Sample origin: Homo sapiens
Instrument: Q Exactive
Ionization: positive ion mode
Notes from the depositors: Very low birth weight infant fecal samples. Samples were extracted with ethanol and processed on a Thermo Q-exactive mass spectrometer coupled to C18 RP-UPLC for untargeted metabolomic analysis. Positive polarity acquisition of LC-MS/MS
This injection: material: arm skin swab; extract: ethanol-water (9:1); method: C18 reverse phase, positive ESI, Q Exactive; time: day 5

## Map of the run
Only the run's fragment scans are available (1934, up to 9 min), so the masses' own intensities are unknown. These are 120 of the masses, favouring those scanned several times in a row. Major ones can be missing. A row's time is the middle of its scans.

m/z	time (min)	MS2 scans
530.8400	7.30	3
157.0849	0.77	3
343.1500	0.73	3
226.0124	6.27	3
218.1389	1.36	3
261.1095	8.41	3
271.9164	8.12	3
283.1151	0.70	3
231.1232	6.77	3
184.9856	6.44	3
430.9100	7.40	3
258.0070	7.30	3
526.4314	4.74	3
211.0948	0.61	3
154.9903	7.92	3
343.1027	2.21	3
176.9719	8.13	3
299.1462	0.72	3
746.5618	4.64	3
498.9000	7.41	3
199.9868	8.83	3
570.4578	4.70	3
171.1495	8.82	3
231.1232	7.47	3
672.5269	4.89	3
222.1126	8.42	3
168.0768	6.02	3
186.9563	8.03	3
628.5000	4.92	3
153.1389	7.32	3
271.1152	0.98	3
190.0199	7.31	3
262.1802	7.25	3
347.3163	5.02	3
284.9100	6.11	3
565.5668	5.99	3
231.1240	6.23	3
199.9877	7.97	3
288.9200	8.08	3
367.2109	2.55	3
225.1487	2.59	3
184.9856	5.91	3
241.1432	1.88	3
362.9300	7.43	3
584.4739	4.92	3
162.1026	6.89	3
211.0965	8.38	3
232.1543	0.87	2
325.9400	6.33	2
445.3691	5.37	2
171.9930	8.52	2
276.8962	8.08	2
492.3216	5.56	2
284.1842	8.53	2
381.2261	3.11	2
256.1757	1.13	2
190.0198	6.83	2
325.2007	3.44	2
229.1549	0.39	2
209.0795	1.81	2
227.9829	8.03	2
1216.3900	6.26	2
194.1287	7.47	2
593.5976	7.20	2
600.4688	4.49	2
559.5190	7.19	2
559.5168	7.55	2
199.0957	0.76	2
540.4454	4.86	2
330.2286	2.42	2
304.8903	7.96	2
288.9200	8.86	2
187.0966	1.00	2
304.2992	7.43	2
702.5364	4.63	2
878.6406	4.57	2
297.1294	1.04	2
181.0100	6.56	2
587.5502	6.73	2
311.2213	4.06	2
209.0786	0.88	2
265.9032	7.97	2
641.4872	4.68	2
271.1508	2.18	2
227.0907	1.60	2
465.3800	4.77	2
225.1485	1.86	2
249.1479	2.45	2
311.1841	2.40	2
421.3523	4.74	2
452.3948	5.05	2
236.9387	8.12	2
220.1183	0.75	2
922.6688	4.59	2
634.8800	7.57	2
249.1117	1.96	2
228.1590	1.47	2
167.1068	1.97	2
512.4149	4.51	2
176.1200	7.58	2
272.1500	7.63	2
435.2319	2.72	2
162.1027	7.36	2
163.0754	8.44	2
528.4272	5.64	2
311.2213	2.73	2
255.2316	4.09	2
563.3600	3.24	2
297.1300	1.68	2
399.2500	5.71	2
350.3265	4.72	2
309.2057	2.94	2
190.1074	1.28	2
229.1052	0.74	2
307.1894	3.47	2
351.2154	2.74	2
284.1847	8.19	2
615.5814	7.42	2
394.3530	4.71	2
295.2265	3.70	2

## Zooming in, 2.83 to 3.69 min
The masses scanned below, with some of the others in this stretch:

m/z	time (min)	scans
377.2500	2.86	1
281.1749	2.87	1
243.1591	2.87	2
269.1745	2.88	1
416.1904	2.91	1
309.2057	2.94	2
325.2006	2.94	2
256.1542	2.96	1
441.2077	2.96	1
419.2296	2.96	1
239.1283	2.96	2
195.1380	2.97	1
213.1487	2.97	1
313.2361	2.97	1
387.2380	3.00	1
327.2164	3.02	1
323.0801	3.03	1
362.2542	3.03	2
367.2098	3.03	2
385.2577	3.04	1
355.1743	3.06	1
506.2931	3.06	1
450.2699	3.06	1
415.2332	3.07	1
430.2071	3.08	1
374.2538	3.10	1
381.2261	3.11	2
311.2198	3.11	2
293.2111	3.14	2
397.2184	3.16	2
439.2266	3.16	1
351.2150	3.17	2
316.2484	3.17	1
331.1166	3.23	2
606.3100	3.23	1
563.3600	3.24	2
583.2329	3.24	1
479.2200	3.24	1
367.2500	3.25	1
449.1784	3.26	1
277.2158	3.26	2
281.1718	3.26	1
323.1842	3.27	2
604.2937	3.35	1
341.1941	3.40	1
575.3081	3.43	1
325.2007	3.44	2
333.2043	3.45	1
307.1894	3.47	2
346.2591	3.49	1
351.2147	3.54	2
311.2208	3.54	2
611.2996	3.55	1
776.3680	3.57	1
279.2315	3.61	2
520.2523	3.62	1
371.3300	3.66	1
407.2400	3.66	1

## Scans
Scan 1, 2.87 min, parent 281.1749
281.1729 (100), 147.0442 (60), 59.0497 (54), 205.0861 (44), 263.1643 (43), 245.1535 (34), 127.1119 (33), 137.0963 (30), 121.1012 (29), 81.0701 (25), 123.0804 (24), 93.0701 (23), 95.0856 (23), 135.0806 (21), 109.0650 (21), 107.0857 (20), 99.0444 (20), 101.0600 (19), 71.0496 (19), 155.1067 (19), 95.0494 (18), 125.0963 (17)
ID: The ion is C16H25O4+. Confidence 0.93.
Peaks:
- 59.0497 = C3H7O+
- 71.0496 = C4H7O+
- 81.0701 = C6H9+
- 93.0701 = C7H9+
- 95.0494 = C6H7O+
- 95.0856 = C7H11+
- 99.0444 = C5H7O2+
- 101.0600 = C5H9O2+
- 107.0857 = C8H11+
- 109.0650 = C7H9O+
- 121.1012 = C9H13+
- 123.0804 = C8H11O+
- 125.0963 = C8H13O+
- 127.1119 = C8H15O+
- 135.0806 = C9H11O+
- 137.0963 = C9H13O+
- 147.0442 = C9H7O2+
- 155.1067 = C9H15O2+
- 245.1535 = C16H21O2+ loss of 2 H2O
- 263.1643 = C16H23O3+ loss of H2O
- 281.1729 = C16H25O4+ precursor

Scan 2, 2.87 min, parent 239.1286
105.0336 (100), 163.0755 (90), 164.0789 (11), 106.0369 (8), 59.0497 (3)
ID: C13H19O4+; most likely C13H18O4 as [M+H]+. No structure assigned. Confidence 0.97. Likely class: Benzene and substituted derivatives.
Peaks:
- 105.0336 = C7H5O+
- 163.0755 = C10H11O2+ loss of C3H8O2

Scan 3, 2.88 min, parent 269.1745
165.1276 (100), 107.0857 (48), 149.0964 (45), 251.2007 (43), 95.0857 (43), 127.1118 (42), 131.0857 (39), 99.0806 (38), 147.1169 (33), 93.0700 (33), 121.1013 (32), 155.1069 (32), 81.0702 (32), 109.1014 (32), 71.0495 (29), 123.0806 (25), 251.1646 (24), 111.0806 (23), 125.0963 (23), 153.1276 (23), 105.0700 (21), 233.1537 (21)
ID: The ion is C15H25O4+. Confidence 1.00.
Peaks:
- 71.0495 = C4H7O+
- 81.0702 = C6H9+
- 93.0700 = C7H9+
- 95.0857 = C7H11+
- 99.0806 = C6H11O+
- 105.0700 = C8H9+
- 107.0857 = C8H11+
- 109.1014 = C8H13+
- 111.0806 = C7H11O+
- 121.1013 = C9H13+
- 123.0806 = C8H11O+
- 125.0963 = C8H13O+
- 127.1118 = C8H15O+
- 131.0857 = C10H11+
- 147.1169 = C11H15+
- 149.0964 = C10H13O+
- 153.1276 = C10H17O+
- 155.1069 = C9H15O2+
- 165.1276 = C11H17O+
- 233.1537 = C15H21O2+ loss of 2 H2O
- 251.1646 = C15H23O3+ loss of H2O

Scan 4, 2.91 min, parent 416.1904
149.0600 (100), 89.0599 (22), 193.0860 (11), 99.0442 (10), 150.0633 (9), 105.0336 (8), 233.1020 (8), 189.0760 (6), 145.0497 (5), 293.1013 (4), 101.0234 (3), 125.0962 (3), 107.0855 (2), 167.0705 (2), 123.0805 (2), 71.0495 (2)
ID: C19H30NO9+; most likely C19H26O9 as [M+NH4]+. No structure assigned. Confidence 0.94. Likely class: Benzene and substituted derivatives.
Structure candidates for C19H26O9 [M+NH4]+, most likely first:
- O=C(CCC(=O)OCCOCCOC(=O)c1ccccc1)OCCOCCO (in silico) 0.11
- none of these 0.89
Peaks:
- 89.0599 = C4H9O2+
- 99.0442 = C5H7O2+
- 105.0336 = C7H5O+
- 145.0497 = C6H9O4+
- 149.0600 = C9H9O2+
- 189.0760 = C8H13O5+
- 193.0860 = C11H13O3+
- 233.1020 = C10H17O6+

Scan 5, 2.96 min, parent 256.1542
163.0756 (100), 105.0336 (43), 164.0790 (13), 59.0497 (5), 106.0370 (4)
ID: C13H22NO4+; most likely C13H18O4 as [M+NH4]+. No structure assigned. Confidence 0.99. Likely class: Benzene and substituted derivatives.
Structure candidates for C13H18O4 [M+NH4]+, most likely first:
- 1-(1-hydroxypropan-2-yloxy)propan-2-yl benzoate, CC(CO)OCC(C)OC(=O)c1ccccc1 0.13
- 1-(2-hydroxypropoxy)propan-2-yl benzoate, CC(O)COCC(C)OC(=O)c1ccccc1 0.10
- 2-(2-hydroxypropoxy)propyl benzoate, CC(O)COC(C)COC(=O)c1ccccc1 0.08
- 2-(1-hydroxypropan-2-yloxy)propyl benzoate, CC(CO)OC(C)COC(=O)c1ccccc1 0.05
- none of these 0.64
Peaks:
- 59.0497 = C3H7O+
- 105.0336 = C7H5O+
- 163.0756 = C10H11O2+

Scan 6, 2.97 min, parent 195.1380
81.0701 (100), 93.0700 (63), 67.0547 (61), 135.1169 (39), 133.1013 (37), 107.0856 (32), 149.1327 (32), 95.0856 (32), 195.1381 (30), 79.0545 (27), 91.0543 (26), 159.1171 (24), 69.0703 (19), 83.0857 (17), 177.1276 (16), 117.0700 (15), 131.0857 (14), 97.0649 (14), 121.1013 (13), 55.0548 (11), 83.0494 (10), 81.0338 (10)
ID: The ion is C12H19O2+. Confidence 1.00.
Peaks:
- 55.0548 = C4H7+
- 67.0547 = C5H7+
- 69.0703 = C5H9+
- 79.0545 = C6H7+
- 81.0338 = C5H5O+
- 81.0701 = C6H9+
- 83.0494 = C5H7O+
- 83.0857 = C6H11+
- 91.0543 = C7H7+
- 93.0700 = C7H9+
- 95.0856 = C7H11+
- 97.0649 = C6H9O+ loss of C6H10O
- 107.0856 = C8H11+ loss of C4H8O2
- 117.0700 = C9H9+
- 121.1013 = C9H13+ loss of C3H6O2
- 131.0857 = C10H11+
- 133.1013 = C10H13+ loss of C2H6O2
- 135.1169 = C10H15+ loss of C2H4O2
- 149.1327 = C11H17+ loss of CH2O2
- 159.1171 = C12H15+ loss of 2 H2O
- 177.1276 = C12H17O+ loss of H2O
- 195.1381 = C12H19O2+ precursor

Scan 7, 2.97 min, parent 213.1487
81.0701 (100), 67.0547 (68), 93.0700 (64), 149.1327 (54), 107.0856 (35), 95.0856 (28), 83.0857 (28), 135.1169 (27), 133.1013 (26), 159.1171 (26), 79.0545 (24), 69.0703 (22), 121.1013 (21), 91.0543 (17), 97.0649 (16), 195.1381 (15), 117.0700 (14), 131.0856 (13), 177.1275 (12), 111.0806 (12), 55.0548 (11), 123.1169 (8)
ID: The ion is C12H21O3+. Confidence 1.00.
Peaks:
- 55.0548 = C4H7+
- 67.0547 = C5H7+
- 69.0703 = C5H9+
- 79.0545 = C6H7+
- 81.0701 = C6H9+
- 83.0857 = C6H11+
- 91.0543 = C7H7+
- 93.0700 = C7H9+
- 95.0856 = C7H11+
- 97.0649 = C6H9O+
- 107.0856 = C8H11+
- 111.0806 = C7H11O+
- 117.0700 = C9H9+
- 121.1013 = C9H13+ loss of C3H8O3
- 123.1169 = C9H15+ loss of C3H6O3
- 131.0856 = C10H11+
- 133.1013 = C10H13+
- 135.1169 = C10H15+ loss of C2H6O3
- 149.1327 = C11H17+ loss of CH2O2 + H2O
- 159.1171 = C12H15+ loss of 3 H2O
- 177.1275 = C12H17O+ loss of 2 H2O
- 195.1381 = C12H19O2+ loss of H2O

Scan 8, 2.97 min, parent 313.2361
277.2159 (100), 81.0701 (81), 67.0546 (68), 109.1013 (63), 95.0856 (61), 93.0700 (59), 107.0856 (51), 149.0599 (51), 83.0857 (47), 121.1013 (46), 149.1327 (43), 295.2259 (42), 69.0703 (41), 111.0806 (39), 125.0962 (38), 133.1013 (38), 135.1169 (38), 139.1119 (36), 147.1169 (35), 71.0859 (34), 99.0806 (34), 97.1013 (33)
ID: The ion is C18H33O4+. Confidence 1.00.
Peaks:
- 67.0546 = C5H7+
- 69.0703 = C5H9+
- 71.0859 = C5H11+
- 81.0701 = C6H9+
- 83.0857 = C6H11+
- 93.0700 = C7H9+
- 95.0856 = C7H11+
- 97.1013 = C7H13+
- 99.0806 = C6H11O+
- 107.0856 = C8H11+
- 109.1013 = C8H13+
- 111.0806 = C7H11O+
- 121.1013 = C9H13+
- 125.0962 = C8H13O+
- 133.1013 = C10H13+
- 135.1169 = C10H15+
- 139.1119 = C9H15O+
- 147.1169 = C11H15+
- 149.0599 = C9H9O2+
- 149.1327 = C11H17+
- 277.2159 = C18H29O2+ loss of 2 H2O
- 295.2259 = C18H31O3+ loss of H2O

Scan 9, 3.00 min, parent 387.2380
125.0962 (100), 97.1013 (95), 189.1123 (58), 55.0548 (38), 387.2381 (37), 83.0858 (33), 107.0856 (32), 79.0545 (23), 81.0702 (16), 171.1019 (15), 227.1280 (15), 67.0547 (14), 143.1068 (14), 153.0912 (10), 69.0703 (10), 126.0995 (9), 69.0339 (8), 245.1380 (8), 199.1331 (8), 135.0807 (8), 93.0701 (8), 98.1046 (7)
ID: The ion is C20H35O7+. Confidence 1.00.
Peaks:
- 55.0548 = C4H7+
- 67.0547 = C5H7+
- 69.0339 = C4H5O+
- 69.0703 = C5H9+
- 79.0545 = C6H7+
- 81.0702 = C6H9+
- 83.0858 = C6H11+
- 93.0701 = C7H9+
- 97.1013 = C7H13+
- 107.0856 = C8H11+
- 125.0962 = C8H13O+
- 135.0807 = C9H11O+
- 143.1068 = C8H15O2+
- 153.0912 = C9H13O2+
- 171.1019 = C9H15O3+
- 189.1123 = C9H17O4+
- 199.1331 = C11H19O3+
- 227.1280 = C12H19O4+
- 245.1380 = C12H21O5+
- 387.2381 = C20H35O7+ precursor

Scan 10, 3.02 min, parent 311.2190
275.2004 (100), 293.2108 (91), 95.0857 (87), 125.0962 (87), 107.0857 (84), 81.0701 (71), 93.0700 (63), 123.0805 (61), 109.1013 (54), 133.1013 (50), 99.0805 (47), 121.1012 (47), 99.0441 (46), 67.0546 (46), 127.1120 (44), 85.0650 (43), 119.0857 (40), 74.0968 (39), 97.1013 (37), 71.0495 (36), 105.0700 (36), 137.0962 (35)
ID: The ion is C18H31O4+. Confidence 1.00. Likely class: Fatty Acyls.
Peaks:
- 67.0546 = C5H7+
- 71.0495 = C4H7O+
- 81.0701 = C6H9+
- 85.0650 = C5H9O+
- 93.0700 = C7H9+
- 95.0857 = C7H11+
- 97.1013 = C7H13+
- 99.0441 = C5H7O2+
- 99.0805 = C6H11O+
- 105.0700 = C8H9+
- 107.0857 = C8H11+
- 109.1013 = C8H13+
- 119.0857 = C9H11+
- 121.1012 = C9H13+
- 123.0805 = C8H11O+
- 125.0962 = C8H13O+
- 127.1120 = C8H15O+
- 133.1013 = C10H13+
- 137.0962 = C9H13O+
- 275.2004 = C18H27O2+ loss of 2 H2O
- 293.2108 = C18H29O3+ loss of H2O

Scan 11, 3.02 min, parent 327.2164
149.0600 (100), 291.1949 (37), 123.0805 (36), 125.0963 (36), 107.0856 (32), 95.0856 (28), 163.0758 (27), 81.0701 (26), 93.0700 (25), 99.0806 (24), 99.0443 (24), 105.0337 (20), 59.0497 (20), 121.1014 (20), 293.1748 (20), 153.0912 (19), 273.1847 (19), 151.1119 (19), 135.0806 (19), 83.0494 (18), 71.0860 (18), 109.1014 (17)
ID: The ion is C18H31O5+. Confidence 0.98.
Peaks:
- 59.0497 = C3H7O+
- 71.0860 = C5H11+
- 81.0701 = C6H9+
- 83.0494 = C5H7O+
- 93.0700 = C7H9+
- 95.0856 = C7H11+
- 99.0443 = C5H7O2+
- 99.0806 = C6H11O+
- 105.0337 = C7H5O+
- 107.0856 = C8H11+
- 109.1014 = C8H13+
- 121.1014 = C9H13+
- 123.0805 = C8H11O+
- 125.0963 = C8H13O+
- 135.0806 = C9H11O+
- 149.0600 = C9H9O2+
- 151.1119 = C10H15O+
- 153.0912 = C9H13O2+
- 163.0758 = C10H11O2+
- 273.1847 = C18H25O2+ loss of 3 H2O
- 291.1949 = C18H27O3+ loss of 2 H2O
- 293.1748 = C17H25O4+

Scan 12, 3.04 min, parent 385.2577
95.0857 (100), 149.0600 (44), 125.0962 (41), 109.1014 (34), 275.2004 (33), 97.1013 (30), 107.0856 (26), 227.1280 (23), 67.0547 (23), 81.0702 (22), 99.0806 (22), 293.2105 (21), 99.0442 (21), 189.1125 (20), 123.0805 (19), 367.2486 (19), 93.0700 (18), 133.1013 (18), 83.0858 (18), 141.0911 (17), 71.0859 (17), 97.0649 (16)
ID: Best ion formula, uncertain: C21H37O6+. Confidence 0.56.
Peaks:
- 67.0547 = C5H7+
- 71.0859 = C5H11+
- 81.0702 = C6H9+
- 83.0858 = C6H11+
- 93.0700 = C7H9+
- 95.0857 = C7H11+
- 97.0649 = C6H9O+
- 97.1013 = C7H13+
- 99.0442 = C5H7O2+
- 99.0806 = C6H11O+
- 107.0856 = C8H11+
- 109.1014 = C8H13+
- 123.0805 = C8H11O+
- 125.0962 = C8H13O+
- 133.1013 = C10H13+
- 141.0911 = C8H13O2+
- 149.0600 = C9H9O2+
- 189.1125 = C9H17O4+
- 227.1280 = C12H19O4+
- 275.2004 = C18H27O2+
- 293.2105 = C18H29O3+ loss of C3H8O3
- 367.2486 = C21H35O5+ loss of H2O

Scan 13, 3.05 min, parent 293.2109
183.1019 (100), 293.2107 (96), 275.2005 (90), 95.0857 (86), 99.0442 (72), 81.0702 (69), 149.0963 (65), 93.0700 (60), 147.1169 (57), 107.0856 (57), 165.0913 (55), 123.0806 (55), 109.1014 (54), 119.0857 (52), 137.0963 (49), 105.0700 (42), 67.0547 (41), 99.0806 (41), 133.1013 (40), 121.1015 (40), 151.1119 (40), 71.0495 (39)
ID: The ion is C18H29O3+. Confidence 1.00.
Peaks:
- 67.0547 = C5H7+
- 71.0495 = C4H7O+
- 81.0702 = C6H9+
- 93.0700 = C7H9+
- 95.0857 = C7H11+
- 99.0442 = C5H7O2+
- 99.0806 = C6H11O+
- 105.0700 = C8H9+
- 107.0856 = C8H11+
- 109.1014 = C8H13+
- 119.0857 = C9H11+
- 121.1015 = C9H13+
- 123.0806 = C8H11O+
- 133.1013 = C10H13+
- 137.0963 = C9H13O+
- 147.1169 = C11H15+
- 149.0963 = C10H13O+
- 151.1119 = C10H15O+
- 165.0913 = C10H13O2+
- 183.1019 = C10H15O3+
- 275.2005 = C18H27O2+ loss of H2O
- 293.2107 = C18H29O3+ precursor

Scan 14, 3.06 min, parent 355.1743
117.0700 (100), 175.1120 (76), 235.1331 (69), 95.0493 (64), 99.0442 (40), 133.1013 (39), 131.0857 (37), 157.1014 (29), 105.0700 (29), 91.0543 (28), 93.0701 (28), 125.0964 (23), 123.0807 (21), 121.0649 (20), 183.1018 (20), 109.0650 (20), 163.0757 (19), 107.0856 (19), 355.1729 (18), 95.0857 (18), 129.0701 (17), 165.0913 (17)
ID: C18H27O7+; most likely C18H26O7 as [M+H]+. No structure assigned. Confidence 0.94.
Peaks:
- 91.0543 = C7H7+
- 93.0701 = C7H9+
- 95.0493 = C6H7O+
- 95.0857 = C7H11+
- 99.0442 = C5H7O2+
- 105.0700 = C8H9+
- 107.0856 = C8H11+
- 109.0650 = C7H9O+
- 117.0700 = C9H9+
- 121.0649 = C8H9O+
- 123.0807 = C8H11O+
- 125.0964 = C8H13O+
- 129.0701 = C10H9+
- 131.0857 = C10H11+
- 133.1013 = C10H13+
- 157.1014 = C12H13+
- 163.0757 = C10H11O2+
- 165.0913 = C10H13O2+
- 175.1120 = C12H15O+
- 183.1018 = C10H15O3+
- 235.1331 = C14H19O3+
- 355.1729 = C18H27O7+ precursor

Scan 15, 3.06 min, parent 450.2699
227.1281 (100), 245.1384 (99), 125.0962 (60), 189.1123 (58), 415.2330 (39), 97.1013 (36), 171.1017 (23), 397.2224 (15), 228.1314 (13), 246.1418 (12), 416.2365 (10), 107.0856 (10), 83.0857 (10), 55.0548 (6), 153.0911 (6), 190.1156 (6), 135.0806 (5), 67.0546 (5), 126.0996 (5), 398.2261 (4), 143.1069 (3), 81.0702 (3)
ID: Best ion formula, uncertain: C21H40NO9+.
Peaks:
- 55.0548 = C4H7+
- 67.0546 = C5H7+
- 83.0857 = C6H11+
- 97.1013 = C7H13+
- 107.0856 = C8H11+
- 125.0962 = C8H13O+
- 135.0806 = C9H11O+
- 153.0911 = C9H13O2+
- 171.1017 = C9H15O3+
- 189.1123 = C9H17O4+
- 227.1281 = C12H19O4+
- 245.1384 = C12H21O5+
- 397.2224 = C21H33O7+ loss of 2 H2O + NH3
- 415.2330 = C21H35O8+ loss of H2O + NH3

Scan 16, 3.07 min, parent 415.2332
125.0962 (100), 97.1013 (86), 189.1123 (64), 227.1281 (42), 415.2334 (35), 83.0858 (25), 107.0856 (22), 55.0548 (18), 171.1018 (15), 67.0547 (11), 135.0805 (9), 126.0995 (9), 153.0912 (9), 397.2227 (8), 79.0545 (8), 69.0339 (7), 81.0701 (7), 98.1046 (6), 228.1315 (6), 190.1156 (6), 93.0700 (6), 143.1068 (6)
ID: The ion is C21H35O8+. Confidence 0.94.
Peaks:
- 55.0548 = C4H7+
- 67.0547 = C5H7+
- 69.0339 = C4H5O+
- 79.0545 = C6H7+
- 81.0701 = C6H9+
- 83.0858 = C6H11+
- 93.0700 = C7H9+
- 97.1013 = C7H13+
- 107.0856 = C8H11+
- 125.0962 = C8H13O+
- 135.0805 = C9H11O+
- 143.1068 = C8H15O2+
- 153.0912 = C9H13O2+
- 171.1018 = C9H15O3+
- 189.1123 = C9H17O4+
- 227.1281 = C12H19O4+
- 397.2227 = C21H33O7+ loss of H2O
- 415.2334 = C21H35O8+ precursor

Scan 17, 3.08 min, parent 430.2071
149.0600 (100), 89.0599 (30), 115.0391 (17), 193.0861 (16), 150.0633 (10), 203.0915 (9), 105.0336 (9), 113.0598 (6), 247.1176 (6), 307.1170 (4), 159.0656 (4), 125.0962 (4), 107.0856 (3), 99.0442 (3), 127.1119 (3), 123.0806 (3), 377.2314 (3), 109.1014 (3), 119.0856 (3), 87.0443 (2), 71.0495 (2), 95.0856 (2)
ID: C20H32NO9+; most likely C20H28O9 as [M+NH4]+. No structure assigned. Confidence 0.94. Likely class: Benzene and substituted derivatives.
Structure candidates for C20H28O9 [M+NH4]+, most likely first:
- O=C(CCCC(=O)OCCOCCOC(=O)c1ccccc1)OCCOCCO (in silico) 0.13
- none of these 0.87
Peaks:
- 89.0599 = C4H9O2+
- 105.0336 = C7H5O+
- 113.0598 = C6H9O2+
- 115.0391 = C5H7O3+
- 149.0600 = C9H9O2+
- 193.0861 = C11H13O3+
- 203.0915 = C9H15O5+
- 247.1176 = C11H19O6+

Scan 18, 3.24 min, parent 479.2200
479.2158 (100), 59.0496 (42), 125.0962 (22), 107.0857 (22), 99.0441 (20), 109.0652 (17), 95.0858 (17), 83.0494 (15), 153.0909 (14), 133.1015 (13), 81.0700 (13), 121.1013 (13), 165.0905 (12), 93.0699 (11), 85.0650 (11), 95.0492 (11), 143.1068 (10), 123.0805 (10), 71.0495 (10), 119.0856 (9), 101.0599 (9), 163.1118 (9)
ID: Low-mass fragments fit 133.1015 C10H13+, 121.1013 C9H13+, 119.0856 C9H11+, 109.0652 C7H9O+, 107.0857 C8H11+, 95.0858 C7H11+, 93.0699 C7H9+, 83.0494 C5H7O+, 81.0700 C6H9+, 71.0495 C4H7O+, 59.0496 C3H7O+. Ranked ion formulas (unconfirmed): C32H31O4+, score 0.15. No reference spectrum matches.

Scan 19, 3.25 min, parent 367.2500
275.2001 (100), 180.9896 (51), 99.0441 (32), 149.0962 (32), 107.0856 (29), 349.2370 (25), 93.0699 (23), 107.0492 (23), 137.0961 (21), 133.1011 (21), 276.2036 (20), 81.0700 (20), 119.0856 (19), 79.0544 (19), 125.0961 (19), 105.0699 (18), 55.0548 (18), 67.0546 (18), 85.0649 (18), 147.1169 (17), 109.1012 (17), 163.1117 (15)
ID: Tentatively the lipid MG 18:4;O (C21H34O5, [M+H]+). Confidence 0.68.
Peaks:
- 55.0548 = C4H7+
- 67.0546 = C5H7+
- 79.0544 = C6H7+
- 81.0700 = C6H9+
- 85.0649 = C5H9O+
- 93.0699 = C7H9+
- 99.0441 = C5H7O2+
- 105.0699 = C8H9+
- 107.0492 = C7H7O+
- 107.0856 = C8H11+
- 109.1012 = C8H13+
- 119.0856 = C9H11+
- 125.0961 = C8H13O+
- 133.1011 = C10H13+
- 137.0961 = C9H13O+
- 147.1169 = C11H15+
- 149.0962 = C10H13O+
- 163.1117 = C11H15O+
- 275.2001 = C18H27O2+ loss of C3H8O3
- 349.2370 = C21H33O4+ loss of H2O

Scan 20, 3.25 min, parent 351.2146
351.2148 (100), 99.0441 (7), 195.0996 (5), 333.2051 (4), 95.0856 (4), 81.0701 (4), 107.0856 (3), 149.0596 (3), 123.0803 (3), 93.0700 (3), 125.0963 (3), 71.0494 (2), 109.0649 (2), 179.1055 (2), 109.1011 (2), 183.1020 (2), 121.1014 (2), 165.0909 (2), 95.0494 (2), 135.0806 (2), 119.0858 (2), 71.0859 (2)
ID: C20H31O5+; most likely C20H30O5 as [M+H]+. No structure assigned. A better scan would help confirm this. Confidence 0.77.
Peaks:
- 71.0494 = C4H7O+
- 71.0859 = C5H11+
- 81.0701 = C6H9+
- 93.0700 = C7H9+
- 95.0494 = C6H7O+
- 95.0856 = C7H11+
- 99.0441 = C5H7O2+
- 107.0856 = C8H11+
- 109.0649 = C7H9O+
- 109.1011 = C8H13+
- 119.0858 = C9H11+
- 121.1014 = C9H13+
- 123.0803 = C8H11O+
- 125.0963 = C8H13O+
- 135.0806 = C9H11O+
- 149.0596 = C9H9O2+
- 165.0909 = C10H13O2+
- 183.1020 = C10H15O3+
- 333.2051 = C20H29O4+ loss of H2O
- 351.2148 = C20H31O5+ precursor

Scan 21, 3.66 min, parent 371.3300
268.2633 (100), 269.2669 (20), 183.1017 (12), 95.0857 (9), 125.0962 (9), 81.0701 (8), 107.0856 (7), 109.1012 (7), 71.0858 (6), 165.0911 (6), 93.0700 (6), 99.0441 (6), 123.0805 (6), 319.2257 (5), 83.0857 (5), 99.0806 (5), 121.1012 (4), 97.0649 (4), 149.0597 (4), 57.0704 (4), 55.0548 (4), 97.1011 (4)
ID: Low-mass fragments fit 109.1012 C8H13+, 107.0856 C8H11+, 95.0857 C7H11+, 93.0700 C7H9+, 81.0701 C6H9+, 71.0858 C5H11+. No confident formula. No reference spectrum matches.

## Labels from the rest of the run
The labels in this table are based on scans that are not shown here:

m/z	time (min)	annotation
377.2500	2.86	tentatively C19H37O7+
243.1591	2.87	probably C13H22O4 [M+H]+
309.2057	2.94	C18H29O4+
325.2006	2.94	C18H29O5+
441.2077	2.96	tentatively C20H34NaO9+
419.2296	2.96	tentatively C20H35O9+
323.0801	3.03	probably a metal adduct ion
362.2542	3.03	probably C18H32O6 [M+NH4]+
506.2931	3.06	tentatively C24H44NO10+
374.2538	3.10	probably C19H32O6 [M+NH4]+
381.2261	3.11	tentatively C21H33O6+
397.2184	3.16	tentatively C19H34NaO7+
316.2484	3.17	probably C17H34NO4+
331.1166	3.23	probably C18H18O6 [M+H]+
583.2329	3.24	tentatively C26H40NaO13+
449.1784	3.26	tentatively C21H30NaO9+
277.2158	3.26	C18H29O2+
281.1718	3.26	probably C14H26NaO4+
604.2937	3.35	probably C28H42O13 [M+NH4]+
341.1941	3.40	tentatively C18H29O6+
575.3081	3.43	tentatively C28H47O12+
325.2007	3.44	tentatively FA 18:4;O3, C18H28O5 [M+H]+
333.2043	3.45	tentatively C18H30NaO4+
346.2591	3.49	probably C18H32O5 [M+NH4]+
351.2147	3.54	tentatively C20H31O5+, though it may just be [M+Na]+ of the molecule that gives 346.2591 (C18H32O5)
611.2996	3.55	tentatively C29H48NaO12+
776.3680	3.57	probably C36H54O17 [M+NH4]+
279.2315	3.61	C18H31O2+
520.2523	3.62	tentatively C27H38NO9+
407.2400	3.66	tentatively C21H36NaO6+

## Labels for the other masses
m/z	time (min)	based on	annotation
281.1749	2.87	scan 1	C16H25O4+
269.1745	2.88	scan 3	C15H25O4+
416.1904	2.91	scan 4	probably C19H26O9 [M+NH4]+
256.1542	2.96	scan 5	probably C13H18O4 [M+NH4]+
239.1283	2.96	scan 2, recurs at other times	probably C13H18O4 [M+H]+ (perhaps background, or a peak's tail)
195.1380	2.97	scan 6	C12H19O2+
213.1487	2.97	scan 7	C12H21O3+
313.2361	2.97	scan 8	C18H33O4+
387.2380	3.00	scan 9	C20H35O7+
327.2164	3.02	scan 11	C18H31O5+
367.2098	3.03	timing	probably [M+Na]+ of the molecule that gives 362.2542 (C18H32O6)
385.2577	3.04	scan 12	tentatively C21H37O6+
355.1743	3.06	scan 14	probably C18H26O7 [M+H]+
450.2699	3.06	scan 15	tentatively C21H40NO9+
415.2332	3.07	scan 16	C21H35O8+
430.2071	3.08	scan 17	probably C20H28O9 [M+NH4]+
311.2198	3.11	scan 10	C18H31O4+
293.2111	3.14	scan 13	C18H29O3+
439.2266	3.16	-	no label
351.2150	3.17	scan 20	probably C20H30O5 [M+H]+
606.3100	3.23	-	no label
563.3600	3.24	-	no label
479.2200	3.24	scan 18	no label
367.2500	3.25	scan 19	tentatively MG 18:4;O, C21H34O5 [M+H]+
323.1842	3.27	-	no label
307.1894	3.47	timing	probably [M+H-H2O]+ of the molecule that gives 325.2007 (tentatively FA 18:4;O3)
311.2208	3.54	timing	probably [M+H-H2O]+ of the molecule that gives 346.2591 (C18H32O5)
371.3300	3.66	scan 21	no label

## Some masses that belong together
- At 3.03 min, 2 masses probably come from one molecule, C18H32O6: 362.2542 [M+NH4]+ and 367.2098 [M+Na]+.
- At 3.44 min, 2 masses probably come from one molecule, tentatively FA 18:4;O3 (C18H28O5): 325.2007 [M+H]+ and 307.1894 [M+H-H2O]+.
- At 3.49 min, 2 masses probably come from one molecule, C18H32O5: 346.2591 [M+NH4]+ and 311.2208 [M+H-H2O]+.